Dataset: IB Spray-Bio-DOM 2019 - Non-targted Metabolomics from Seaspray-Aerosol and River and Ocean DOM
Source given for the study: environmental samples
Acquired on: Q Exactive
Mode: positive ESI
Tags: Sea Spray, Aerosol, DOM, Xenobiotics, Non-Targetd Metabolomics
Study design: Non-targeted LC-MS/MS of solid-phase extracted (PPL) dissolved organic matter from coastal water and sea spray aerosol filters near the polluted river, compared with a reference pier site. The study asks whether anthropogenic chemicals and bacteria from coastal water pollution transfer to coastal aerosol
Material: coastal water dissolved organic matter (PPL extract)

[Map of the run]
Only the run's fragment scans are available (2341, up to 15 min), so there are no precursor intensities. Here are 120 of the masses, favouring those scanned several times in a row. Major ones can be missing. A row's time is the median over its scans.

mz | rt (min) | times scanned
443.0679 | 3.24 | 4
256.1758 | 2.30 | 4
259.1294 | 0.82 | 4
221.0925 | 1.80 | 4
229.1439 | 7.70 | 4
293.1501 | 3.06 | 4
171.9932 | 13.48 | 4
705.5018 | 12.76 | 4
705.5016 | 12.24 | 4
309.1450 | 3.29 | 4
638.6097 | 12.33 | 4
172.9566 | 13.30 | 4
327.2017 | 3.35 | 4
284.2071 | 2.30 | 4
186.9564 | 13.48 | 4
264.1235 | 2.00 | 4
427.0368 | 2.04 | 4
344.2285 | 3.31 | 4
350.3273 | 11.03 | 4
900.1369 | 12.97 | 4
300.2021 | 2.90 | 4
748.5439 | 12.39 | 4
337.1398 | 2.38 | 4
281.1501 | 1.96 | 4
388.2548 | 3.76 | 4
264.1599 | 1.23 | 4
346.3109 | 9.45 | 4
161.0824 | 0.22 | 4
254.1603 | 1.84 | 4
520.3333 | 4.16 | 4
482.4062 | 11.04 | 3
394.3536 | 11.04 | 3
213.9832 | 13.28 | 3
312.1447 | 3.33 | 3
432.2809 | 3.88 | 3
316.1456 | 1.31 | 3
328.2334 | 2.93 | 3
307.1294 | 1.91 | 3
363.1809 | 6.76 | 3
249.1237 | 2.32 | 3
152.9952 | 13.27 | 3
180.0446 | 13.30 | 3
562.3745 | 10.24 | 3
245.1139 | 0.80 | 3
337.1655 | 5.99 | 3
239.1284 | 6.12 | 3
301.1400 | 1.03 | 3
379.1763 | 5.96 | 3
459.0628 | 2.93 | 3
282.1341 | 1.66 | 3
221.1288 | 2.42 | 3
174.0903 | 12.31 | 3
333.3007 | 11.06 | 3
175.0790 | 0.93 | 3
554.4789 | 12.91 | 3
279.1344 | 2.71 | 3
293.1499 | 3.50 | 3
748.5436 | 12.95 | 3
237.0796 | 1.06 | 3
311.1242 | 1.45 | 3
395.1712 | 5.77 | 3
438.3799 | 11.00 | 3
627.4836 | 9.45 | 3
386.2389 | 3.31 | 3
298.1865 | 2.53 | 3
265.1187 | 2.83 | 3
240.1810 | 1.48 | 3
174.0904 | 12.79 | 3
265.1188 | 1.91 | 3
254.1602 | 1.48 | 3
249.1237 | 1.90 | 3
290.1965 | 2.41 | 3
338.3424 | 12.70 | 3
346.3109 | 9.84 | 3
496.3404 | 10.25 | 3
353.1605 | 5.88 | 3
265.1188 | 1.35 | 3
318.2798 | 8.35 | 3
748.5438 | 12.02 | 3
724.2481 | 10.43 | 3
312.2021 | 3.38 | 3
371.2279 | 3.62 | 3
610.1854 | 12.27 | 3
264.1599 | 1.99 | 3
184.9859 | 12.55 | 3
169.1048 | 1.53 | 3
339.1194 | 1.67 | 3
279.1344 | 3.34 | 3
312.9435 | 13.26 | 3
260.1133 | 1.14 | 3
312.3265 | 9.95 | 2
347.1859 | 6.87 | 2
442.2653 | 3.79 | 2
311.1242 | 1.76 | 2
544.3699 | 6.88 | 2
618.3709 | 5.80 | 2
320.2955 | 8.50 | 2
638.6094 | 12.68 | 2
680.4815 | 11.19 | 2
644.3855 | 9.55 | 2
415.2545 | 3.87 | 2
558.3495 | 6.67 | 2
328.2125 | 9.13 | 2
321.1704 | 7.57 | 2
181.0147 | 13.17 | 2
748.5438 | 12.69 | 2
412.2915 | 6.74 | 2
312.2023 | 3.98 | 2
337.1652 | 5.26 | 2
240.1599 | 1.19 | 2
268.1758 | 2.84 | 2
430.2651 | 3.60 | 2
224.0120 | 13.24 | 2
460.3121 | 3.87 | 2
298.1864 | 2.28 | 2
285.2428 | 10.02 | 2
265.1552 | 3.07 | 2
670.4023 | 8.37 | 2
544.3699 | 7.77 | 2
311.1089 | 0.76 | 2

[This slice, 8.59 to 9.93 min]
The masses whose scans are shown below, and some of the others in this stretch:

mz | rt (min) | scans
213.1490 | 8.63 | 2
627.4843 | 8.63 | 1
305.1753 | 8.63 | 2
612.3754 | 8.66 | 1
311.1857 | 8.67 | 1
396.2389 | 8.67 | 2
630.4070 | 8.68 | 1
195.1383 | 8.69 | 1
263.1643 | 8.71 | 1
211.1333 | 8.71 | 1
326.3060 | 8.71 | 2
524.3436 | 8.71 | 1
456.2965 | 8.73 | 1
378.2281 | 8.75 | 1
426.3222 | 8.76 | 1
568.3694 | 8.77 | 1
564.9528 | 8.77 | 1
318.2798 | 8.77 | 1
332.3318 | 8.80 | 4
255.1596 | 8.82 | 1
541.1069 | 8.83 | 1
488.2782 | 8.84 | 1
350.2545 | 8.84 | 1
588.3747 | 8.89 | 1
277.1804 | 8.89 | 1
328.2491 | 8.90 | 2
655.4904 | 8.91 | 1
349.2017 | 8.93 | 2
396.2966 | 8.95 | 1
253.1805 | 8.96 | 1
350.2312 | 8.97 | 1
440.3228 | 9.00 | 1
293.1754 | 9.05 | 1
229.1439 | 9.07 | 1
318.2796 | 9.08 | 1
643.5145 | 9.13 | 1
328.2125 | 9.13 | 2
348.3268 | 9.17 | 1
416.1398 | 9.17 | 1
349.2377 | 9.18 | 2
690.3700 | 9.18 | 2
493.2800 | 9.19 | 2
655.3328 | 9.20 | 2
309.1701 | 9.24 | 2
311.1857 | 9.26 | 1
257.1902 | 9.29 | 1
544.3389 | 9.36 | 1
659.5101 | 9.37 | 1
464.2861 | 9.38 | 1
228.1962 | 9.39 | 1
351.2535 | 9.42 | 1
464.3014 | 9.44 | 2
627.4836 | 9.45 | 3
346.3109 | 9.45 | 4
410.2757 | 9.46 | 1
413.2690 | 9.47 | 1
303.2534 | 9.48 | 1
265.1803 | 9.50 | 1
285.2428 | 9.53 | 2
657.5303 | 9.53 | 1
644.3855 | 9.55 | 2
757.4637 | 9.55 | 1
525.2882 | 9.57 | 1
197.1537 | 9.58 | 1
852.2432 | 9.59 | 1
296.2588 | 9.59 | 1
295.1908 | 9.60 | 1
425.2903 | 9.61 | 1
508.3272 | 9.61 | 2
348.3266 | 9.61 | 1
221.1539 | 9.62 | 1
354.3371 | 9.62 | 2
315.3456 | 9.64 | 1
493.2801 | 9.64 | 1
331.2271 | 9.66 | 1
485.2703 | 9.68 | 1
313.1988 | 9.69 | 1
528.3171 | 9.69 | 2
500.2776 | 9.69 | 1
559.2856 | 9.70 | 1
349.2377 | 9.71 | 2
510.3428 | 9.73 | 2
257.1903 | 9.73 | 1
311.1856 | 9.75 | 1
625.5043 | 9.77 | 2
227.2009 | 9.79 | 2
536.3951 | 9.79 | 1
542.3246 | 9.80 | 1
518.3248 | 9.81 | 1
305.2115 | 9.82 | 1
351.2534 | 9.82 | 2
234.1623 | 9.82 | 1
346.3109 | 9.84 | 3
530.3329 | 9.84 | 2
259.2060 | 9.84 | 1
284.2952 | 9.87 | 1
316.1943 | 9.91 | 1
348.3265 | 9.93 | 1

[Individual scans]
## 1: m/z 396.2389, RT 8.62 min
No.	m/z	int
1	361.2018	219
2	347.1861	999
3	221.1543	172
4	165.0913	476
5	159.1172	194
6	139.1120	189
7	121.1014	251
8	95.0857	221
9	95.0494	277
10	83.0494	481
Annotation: C21H34NO6+; most likely C21H30O6 as [M+NH4]+. No structure assigned. (p = 0.96)

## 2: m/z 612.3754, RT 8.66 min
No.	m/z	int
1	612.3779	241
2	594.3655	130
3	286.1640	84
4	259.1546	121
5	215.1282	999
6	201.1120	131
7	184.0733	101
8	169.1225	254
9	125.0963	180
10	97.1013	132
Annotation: Mass differences fit H2O to 594.3655. Tentative composition C32H54NO10+. (p = 0.54)

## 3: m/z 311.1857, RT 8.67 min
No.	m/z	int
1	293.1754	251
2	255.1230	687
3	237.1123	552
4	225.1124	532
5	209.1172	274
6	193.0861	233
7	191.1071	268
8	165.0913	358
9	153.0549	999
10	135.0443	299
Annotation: Composition C17H27O5+; not identified further. (p = 0.99)

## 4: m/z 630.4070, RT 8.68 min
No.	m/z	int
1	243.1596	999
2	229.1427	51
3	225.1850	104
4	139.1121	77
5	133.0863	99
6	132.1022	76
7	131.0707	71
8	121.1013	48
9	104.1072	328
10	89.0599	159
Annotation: Fragment formulas: 243.1596 C13H23O4+, 225.1850 C14H25O2+, 133.0863 C6H13O3+, 89.0599 C4H9O2+. Composition C29H60NO13+; not identified further. (p = 0.97)

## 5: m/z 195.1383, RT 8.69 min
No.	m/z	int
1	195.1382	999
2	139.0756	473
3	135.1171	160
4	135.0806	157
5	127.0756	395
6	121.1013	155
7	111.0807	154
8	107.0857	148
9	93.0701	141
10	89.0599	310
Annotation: Composition C12H19O2+; not identified further. (p = 1.00)

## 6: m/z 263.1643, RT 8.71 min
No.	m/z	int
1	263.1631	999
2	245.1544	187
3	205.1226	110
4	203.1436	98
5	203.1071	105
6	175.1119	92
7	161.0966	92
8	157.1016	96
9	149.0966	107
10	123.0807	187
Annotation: Composition C16H23O3+; not identified further. (p = 1.00)

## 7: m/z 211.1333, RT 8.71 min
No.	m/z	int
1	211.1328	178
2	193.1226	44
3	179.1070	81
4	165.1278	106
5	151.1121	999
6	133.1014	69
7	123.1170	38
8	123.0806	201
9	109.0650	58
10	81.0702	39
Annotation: C12H19O3+; most likely C12H18O3 as [M+H]+. No structure assigned. (p = 0.92).
Possible structures for C12H18O3 [M+H]+ (probability):
Jasmonic acid, CCC=CCC1C(=O)CCC1CC(=O)O: 0.21
CCCc1oc(CCC(=O)O)c(C)c1C (in silico): 0.09
not listed: 0.70

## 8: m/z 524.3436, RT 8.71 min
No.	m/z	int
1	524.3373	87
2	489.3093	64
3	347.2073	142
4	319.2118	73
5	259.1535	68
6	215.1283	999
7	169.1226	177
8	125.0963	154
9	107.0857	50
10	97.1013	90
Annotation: C25H50NO10+; most likely C25H46O10 as [M+NH4]+. No structure assigned. (p = 0.97)

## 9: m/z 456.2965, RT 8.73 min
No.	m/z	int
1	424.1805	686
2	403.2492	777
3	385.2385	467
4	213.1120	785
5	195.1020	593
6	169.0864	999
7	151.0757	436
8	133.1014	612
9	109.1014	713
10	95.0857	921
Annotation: C24H42NO7+; most likely C24H38O7 as [M+NH4]+. No structure assigned. (p = 0.98)

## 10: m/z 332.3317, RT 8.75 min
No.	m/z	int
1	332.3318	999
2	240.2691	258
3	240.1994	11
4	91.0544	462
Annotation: Benzyl-dimethyl-tetradecylammonium, CCCCCCCCCCCCCC[N+](C)(C)Cc1ccccc1 or a close isomer (C23H42N, [M]+). (p = 0.94) Class: Benzene and substituted derivatives.

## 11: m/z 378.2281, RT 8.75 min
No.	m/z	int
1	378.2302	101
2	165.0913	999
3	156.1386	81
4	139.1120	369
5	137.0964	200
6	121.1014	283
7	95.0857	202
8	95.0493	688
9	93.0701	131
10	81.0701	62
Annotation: Fragment formulas: 165.0913 C10H13O2+, 139.1120 C9H15O+, 95.0493 C6H7O+. Composition C21H32NO5+; not identified further. (p = 1.00)

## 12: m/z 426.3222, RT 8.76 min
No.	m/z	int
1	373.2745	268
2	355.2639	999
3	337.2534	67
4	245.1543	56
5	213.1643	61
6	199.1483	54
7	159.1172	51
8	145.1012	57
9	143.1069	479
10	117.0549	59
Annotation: Tentative: cholic acid (C24H40O5, [M+NH4]+), CC(CCC(=O)O)C1CCC2C3C(O)CC4CC(O)CCC4(C)C3CC(O)C12C, or a close isomer. Belongs to Lipids and lipid-like molecules / Steroids and steroid derivatives.

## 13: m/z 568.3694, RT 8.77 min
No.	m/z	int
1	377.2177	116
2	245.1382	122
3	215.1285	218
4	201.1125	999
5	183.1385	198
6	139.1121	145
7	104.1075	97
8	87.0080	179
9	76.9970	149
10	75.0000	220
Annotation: C27H54NO11+; most likely C27H50O11 as [M+NH4]+. No structure assigned. (p = 0.94)

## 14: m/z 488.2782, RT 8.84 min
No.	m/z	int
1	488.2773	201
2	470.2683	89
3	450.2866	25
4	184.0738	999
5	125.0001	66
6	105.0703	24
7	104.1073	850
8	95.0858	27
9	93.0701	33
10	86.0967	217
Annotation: Assigned ions: 470.2683 C24H41NO6P+, 184.0738 C5H15NO4P+, 125.0001 C2H6O4P+, 104.1073 C5H14NO+, 86.0967 C5H12N+. LPC 16:4, C24H42NO7P, [M+H]+; lysophosphatidylcholine by its class-specific fragments. The chain is known only by its carbons and double bonds.

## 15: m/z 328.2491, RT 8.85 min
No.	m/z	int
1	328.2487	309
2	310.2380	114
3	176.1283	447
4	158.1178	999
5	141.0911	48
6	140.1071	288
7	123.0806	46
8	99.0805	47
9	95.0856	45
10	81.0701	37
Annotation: [M+H]+ of C18H33NO4; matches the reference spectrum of CC(C)CC1NC(=O)CCCCCCCC(C)OC(=O)CC1O. No standard was run, so an isomer is possible.

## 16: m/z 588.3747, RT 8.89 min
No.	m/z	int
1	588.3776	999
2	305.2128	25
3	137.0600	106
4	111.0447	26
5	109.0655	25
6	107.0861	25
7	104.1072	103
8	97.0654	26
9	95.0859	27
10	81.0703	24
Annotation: Fragments with one fitting formula: 111.0447 C6H7O2+, 109.0655 C7H9O+, 104.1072 C5H14NO+, 97.0654 C6H9O+, 95.0859 C7H11+. Often a marker: 104.1072 (choline); isomers are possible. Formula candidates: C30H54NO10+ 0.79.

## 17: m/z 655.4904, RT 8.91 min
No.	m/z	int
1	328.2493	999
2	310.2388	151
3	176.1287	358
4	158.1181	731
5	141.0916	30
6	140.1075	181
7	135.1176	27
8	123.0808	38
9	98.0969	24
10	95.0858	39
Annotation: Comes out with scan 15, and together they fit one molecule, C18H33NO4, as [M+H]+ there and [2M+H]+ here. That would make the ion C36H67N2O8+.

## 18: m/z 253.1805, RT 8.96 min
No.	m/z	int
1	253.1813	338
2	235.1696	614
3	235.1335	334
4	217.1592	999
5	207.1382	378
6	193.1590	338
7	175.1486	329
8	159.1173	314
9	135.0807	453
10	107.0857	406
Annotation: Fragments: 235.1696 C15H23O2+, 217.1592 C15H21O+. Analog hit: 5-hydroxyculmorin | CC1(C)C(O)CCC2(C)C3C(O)CC2(C)C(O)C31 | [M+H-H2O]+ | delta +15.9949 | +O. Ion formula C15H25O3+. The scaffold is a hypothesis.

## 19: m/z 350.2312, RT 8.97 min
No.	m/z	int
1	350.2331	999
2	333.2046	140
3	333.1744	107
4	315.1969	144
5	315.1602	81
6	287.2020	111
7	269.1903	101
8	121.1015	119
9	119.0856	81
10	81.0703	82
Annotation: Elutes with scan 15, and the two masses fit one molecule, C18H33NO4, as [M+H]+ there and [M+Na]+ here. Going by this scan only: Assigned product ions: 315.1969 C20H27O3+, 287.2020 C19H27O2+, 269.1903 C19H25O+, 121.1015 C9H13+, 119.0856 C9H11+, 81.0703 C6H9+. C20H32NO4+; most likely C20H28O4 as [M+NH4]+. No structure assigned. (p = 0.93)

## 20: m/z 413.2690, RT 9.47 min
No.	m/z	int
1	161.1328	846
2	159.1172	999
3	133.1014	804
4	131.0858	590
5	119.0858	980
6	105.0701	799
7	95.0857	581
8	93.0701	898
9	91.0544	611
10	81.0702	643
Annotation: Assigned ions: 161.1328 C12H17+, 159.1172 C12H15+, 133.1014 C10H13+, 119.0858 C9H11+, 105.0701 C8H9+, 93.0701 C7H9+. C26H37O4+; most likely C26H36O4 as [M+H]+. No structure assigned. (p = 0.87)

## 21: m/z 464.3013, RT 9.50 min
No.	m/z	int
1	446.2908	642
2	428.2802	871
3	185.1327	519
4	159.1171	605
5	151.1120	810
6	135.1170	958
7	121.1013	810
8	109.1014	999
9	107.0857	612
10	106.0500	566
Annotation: Composition C26H42NO6+; not identified further. (p = 1.00)

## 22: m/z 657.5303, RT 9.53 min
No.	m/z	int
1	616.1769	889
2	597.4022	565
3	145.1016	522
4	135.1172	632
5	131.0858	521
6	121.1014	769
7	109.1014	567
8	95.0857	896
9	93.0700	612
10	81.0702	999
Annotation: Fragments with one fitting formula: 135.1172 C10H15+, 121.1014 C9H13+, 95.0857 C7H11+, 93.0700 C7H9+, 81.0702 C6H9+.

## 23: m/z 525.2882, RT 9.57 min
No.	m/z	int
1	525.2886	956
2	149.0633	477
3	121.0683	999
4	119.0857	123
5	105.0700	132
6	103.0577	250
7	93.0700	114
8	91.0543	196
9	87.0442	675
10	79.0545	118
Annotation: Fragments with one fitting formula: 119.0857 C9H11+, 105.0700 C8H9+, 91.0543 C7H7+, 87.0442 C4H7O2+, 79.0545 C6H7+. Often a marker: 91.0543 (benzyl or tropylium); isomers are possible. Formula candidates: C28H45O7S+ 0.70. If right, neutral C28H44O7S, [M+H]+.

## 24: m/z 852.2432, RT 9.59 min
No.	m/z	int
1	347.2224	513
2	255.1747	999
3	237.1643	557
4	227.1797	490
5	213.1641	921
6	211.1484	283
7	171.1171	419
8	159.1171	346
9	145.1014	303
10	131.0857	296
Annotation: Fragments with one fitting formula: 171.1171 C13H15+, 159.1171 C12H15+, 145.1014 C11H13+, 131.0857 C10H11+.

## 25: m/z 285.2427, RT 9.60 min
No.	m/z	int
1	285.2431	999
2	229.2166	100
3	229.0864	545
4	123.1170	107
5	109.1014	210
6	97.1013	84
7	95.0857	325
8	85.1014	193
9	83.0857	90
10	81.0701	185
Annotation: Fragment formulas: 109.1014 C8H13+, 95.0857 C7H11+, 85.1014 C6H13+, 81.0701 C6H9+. Composition C17H33O3+; not identified further. May be an in-source fragment. (p = 1.00)

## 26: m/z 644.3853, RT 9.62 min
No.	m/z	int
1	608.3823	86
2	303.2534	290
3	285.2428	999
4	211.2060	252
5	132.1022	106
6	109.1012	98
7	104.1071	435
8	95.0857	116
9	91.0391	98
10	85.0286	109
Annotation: Composition C29H58NO14+; not identified further. (p = 0.99) Class: Glycerolipids.

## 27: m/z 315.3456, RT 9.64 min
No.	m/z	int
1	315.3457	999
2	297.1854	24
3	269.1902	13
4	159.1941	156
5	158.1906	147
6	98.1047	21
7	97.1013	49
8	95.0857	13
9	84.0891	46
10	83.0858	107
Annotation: Tentative composition C20H44NO+. What was isolated is the M+1 isotope of that ion. (p = 0.84)

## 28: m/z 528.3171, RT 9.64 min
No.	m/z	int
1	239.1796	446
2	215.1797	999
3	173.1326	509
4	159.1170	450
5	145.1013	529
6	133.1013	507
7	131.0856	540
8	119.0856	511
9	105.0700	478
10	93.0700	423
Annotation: Tentative composition C27H46NO9+. (p = 0.60)

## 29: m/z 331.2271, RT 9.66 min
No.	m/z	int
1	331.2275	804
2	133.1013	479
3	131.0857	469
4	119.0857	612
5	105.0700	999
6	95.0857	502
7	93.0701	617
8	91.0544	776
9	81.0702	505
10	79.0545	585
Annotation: Fragments: 119.0857 C9H11+, 105.0700 C8H9+, 93.0701 C7H9+, 91.0544 C7H7+, 81.0702 C6H9+, 79.0545 C6H7+. Composition C21H31O3+; not identified further. (p = 1.00)

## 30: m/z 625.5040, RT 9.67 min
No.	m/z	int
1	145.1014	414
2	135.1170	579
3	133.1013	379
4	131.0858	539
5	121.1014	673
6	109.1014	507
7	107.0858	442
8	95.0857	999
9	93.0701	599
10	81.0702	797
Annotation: Tentative composition C37H69O7+. (p = 0.66)

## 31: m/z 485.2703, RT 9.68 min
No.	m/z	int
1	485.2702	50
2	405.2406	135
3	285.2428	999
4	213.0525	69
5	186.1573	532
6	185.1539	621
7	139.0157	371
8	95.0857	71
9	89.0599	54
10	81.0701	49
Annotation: Fragments with one fitting formula: 95.0857 C7H11+, 89.0599 C4H9O2+.

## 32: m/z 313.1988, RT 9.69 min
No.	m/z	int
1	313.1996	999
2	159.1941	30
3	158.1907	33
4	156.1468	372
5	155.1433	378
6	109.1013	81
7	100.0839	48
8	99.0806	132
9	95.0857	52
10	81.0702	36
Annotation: Fragments with one fitting formula: 155.1433 C10H19O+, 109.1013 C8H13+, 99.0806 C6H11O+, 95.0857 C7H11+, 81.0702 C6H9+.

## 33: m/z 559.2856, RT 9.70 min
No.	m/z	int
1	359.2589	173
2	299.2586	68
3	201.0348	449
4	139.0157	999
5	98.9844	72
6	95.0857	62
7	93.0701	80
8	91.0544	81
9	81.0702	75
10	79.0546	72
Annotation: Tentative composition C28H48O7PS+. (p = 0.85)

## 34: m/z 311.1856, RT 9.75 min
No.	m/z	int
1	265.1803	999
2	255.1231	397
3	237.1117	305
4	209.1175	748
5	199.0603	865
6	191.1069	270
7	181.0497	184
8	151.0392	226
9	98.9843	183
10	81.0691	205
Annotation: Mass differences fit CH2O2 to 265.1803, C4H8 to 255.1231. C17H27O5+; most likely C17H26O5 as [M+H]+. No structure assigned. (p = 0.81)

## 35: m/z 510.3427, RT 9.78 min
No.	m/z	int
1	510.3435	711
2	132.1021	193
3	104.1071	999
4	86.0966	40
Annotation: [M+H]+ of C28H47NO7; probably LDGCC 18:4, CCC=CCC=CCC=CCC=CCCCCC(=O)OCC(O)COC(OCC[N+](C)(C)C)C(=O)[O-] or a near isomer. (p = 0.78) Class: Fatty Acyls.

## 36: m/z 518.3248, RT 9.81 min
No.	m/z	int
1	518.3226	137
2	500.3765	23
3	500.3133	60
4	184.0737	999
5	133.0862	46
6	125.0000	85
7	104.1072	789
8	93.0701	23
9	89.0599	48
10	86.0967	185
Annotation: [M+H]+ of LPC 18:3, C26H48NO7P (rule-based lipid annotation).

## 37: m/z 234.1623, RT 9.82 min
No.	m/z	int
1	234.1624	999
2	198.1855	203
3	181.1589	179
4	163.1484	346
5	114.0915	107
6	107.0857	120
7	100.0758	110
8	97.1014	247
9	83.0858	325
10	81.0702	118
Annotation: Mass differences fit HCl to 198.1855. Assigned ions: 198.1855 C12H24NO+, 107.0857 C8H11+, 97.1014 C7H13+, 83.0858 C6H11+. Tentative composition C12H25ClNO+. (p = 0.79)

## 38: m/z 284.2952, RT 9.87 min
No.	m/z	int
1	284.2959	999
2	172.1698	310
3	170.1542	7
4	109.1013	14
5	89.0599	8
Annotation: Assigned product ions: 172.1698 C10H22NO+, 109.1013 C8H13+. C18H38NO+; most likely C18H37NO as [M+H]+. No structure assigned. (p = 0.81).
Possible structures for C18H37NO [M+H]+ (probability):
8-methyl-N-octylnonanamide, CCCCCCCCNC(=O)CCCCCCC(C)C: 0.09
N-(6-methylheptyl)decanamide, CCCCCCCCCC(=O)NCCCCCC(C)C: 0.08
Dodecanamide, N-hexyl-, CCCCCCCCCCCC(=O)NCCCCCC: 0.05
not listed: 0.78

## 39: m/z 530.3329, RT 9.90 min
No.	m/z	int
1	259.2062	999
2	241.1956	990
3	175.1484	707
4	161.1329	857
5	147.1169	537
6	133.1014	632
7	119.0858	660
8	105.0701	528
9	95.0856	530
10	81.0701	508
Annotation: Composition C27H48NO9+; not identified further. (p = 0.97)

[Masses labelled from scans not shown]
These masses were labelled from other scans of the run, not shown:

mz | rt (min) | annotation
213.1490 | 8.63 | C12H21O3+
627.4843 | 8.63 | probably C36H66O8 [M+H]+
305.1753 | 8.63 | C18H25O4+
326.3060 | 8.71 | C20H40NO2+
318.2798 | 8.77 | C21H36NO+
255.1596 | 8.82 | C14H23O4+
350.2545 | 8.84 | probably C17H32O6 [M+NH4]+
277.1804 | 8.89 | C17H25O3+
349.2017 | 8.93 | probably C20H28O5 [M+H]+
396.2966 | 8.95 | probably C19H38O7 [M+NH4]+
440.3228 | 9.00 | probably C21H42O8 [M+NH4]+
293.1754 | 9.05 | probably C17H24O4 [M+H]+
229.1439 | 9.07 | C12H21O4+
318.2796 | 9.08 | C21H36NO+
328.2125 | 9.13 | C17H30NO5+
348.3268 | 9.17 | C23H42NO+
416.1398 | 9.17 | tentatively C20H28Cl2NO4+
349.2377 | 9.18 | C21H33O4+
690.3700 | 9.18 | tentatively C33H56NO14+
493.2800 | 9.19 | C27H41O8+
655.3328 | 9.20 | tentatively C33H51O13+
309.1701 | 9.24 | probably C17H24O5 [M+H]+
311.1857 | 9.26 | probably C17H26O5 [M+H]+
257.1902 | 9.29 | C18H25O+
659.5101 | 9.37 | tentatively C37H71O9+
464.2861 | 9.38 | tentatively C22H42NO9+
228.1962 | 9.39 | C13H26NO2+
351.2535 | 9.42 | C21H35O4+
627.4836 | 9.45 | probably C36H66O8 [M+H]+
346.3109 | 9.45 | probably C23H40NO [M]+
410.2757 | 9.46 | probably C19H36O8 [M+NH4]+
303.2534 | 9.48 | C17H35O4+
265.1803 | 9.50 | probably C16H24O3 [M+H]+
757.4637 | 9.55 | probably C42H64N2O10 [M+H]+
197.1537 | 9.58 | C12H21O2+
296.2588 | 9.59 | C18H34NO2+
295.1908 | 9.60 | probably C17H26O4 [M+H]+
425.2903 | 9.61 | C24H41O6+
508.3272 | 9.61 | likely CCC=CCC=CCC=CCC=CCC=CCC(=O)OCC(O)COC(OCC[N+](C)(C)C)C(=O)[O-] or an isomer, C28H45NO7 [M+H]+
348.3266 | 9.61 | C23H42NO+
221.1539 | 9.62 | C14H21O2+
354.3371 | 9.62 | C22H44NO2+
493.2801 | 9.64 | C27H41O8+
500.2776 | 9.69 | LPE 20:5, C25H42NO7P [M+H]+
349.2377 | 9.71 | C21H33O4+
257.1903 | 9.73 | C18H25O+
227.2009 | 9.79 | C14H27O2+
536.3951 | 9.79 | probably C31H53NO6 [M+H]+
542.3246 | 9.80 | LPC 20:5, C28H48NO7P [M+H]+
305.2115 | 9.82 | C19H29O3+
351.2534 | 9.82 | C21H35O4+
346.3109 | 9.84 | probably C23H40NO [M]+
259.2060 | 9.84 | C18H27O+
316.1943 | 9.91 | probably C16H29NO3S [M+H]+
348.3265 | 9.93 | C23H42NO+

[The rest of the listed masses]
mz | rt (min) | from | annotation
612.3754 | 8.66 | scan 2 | tentatively C32H54NO10+
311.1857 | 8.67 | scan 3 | C17H27O5+
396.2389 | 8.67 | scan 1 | probably C21H30O6 [M+NH4]+
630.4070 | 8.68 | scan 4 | C29H60NO13+
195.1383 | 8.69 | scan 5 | C12H19O2+
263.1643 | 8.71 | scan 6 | C16H23O3+
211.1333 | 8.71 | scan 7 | probably C12H18O3 [M+H]+
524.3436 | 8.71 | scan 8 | probably C25H46O10 [M+NH4]+
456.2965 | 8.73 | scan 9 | probably C24H38O7 [M+NH4]+
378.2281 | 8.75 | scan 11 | C21H32NO5+
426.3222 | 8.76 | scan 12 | tentatively cholic acid or an isomer, C24H40O5 [M+NH4]+
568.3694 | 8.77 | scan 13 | probably C27H50O11 [M+NH4]+
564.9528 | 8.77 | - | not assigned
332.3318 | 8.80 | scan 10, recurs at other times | Benzyl-dimethyl-tetradecylammonium or an isomer, C23H42N [M]+, usually a lab contaminant (perhaps background, or a peak's tail)
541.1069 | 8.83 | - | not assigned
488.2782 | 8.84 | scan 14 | LPC 16:4, C24H42NO7P [M+H]+
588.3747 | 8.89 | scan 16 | not assigned
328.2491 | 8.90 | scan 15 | putatively CC(C)CC1NC(=O)CCCCCCCC(C)OC(=O)CC1O, C18H33NO4 [M+H]+
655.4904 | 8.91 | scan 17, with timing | probably [2M+H]+ of the molecule that gives 328.2491 (putatively CC(C)CC1NC(=O)CCCCCCCC(C)OC(=O)CC1O)
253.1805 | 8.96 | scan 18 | C15H25O3+
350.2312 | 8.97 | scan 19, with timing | probably C20H28O4 [M+NH4]+, though it may just be [M+Na]+ of the molecule that gives 328.2491 (putatively CC(C)CC1NC(=O)CCCCCCCC(C)OC(=O)CC1O)
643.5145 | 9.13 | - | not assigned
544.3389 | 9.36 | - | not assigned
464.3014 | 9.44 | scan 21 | C26H42NO6+
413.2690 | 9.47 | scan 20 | probably C26H36O4 [M+H]+
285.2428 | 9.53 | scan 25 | C17H33O3+
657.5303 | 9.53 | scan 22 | not assigned
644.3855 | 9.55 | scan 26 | C29H58NO14+
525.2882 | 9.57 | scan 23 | not assigned
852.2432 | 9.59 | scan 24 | not assigned
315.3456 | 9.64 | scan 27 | perhaps an isotope peak of C20H44NO+
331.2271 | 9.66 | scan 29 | C21H31O3+
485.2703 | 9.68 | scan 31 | not assigned
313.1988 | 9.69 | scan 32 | not assigned
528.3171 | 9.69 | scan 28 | tentatively C27H46NO9+
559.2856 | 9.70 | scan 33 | tentatively C28H48O7PS+
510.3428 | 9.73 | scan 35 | likely LDGCC 18:4 or an isomer, C28H47NO7 [M+H]+
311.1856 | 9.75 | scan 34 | probably C17H26O5 [M+H]+
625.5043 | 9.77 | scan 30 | tentatively C37H69O7+
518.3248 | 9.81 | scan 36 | LPC 18:3, C26H48NO7P [M+H]+
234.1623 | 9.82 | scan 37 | tentatively C12H25ClNO+
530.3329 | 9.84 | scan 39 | C27H48NO9+
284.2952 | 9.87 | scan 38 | probably C18H37NO [M+H]+

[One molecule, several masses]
- At 8.90 min, 2 masses probably come from one molecule, putatively CC(C)CC1NC(=O)CCCCCCCC(C)OC(=O)CC1O (C18H33NO4): 328.2491 [M+H]+ and 655.4904 [2M+H]+.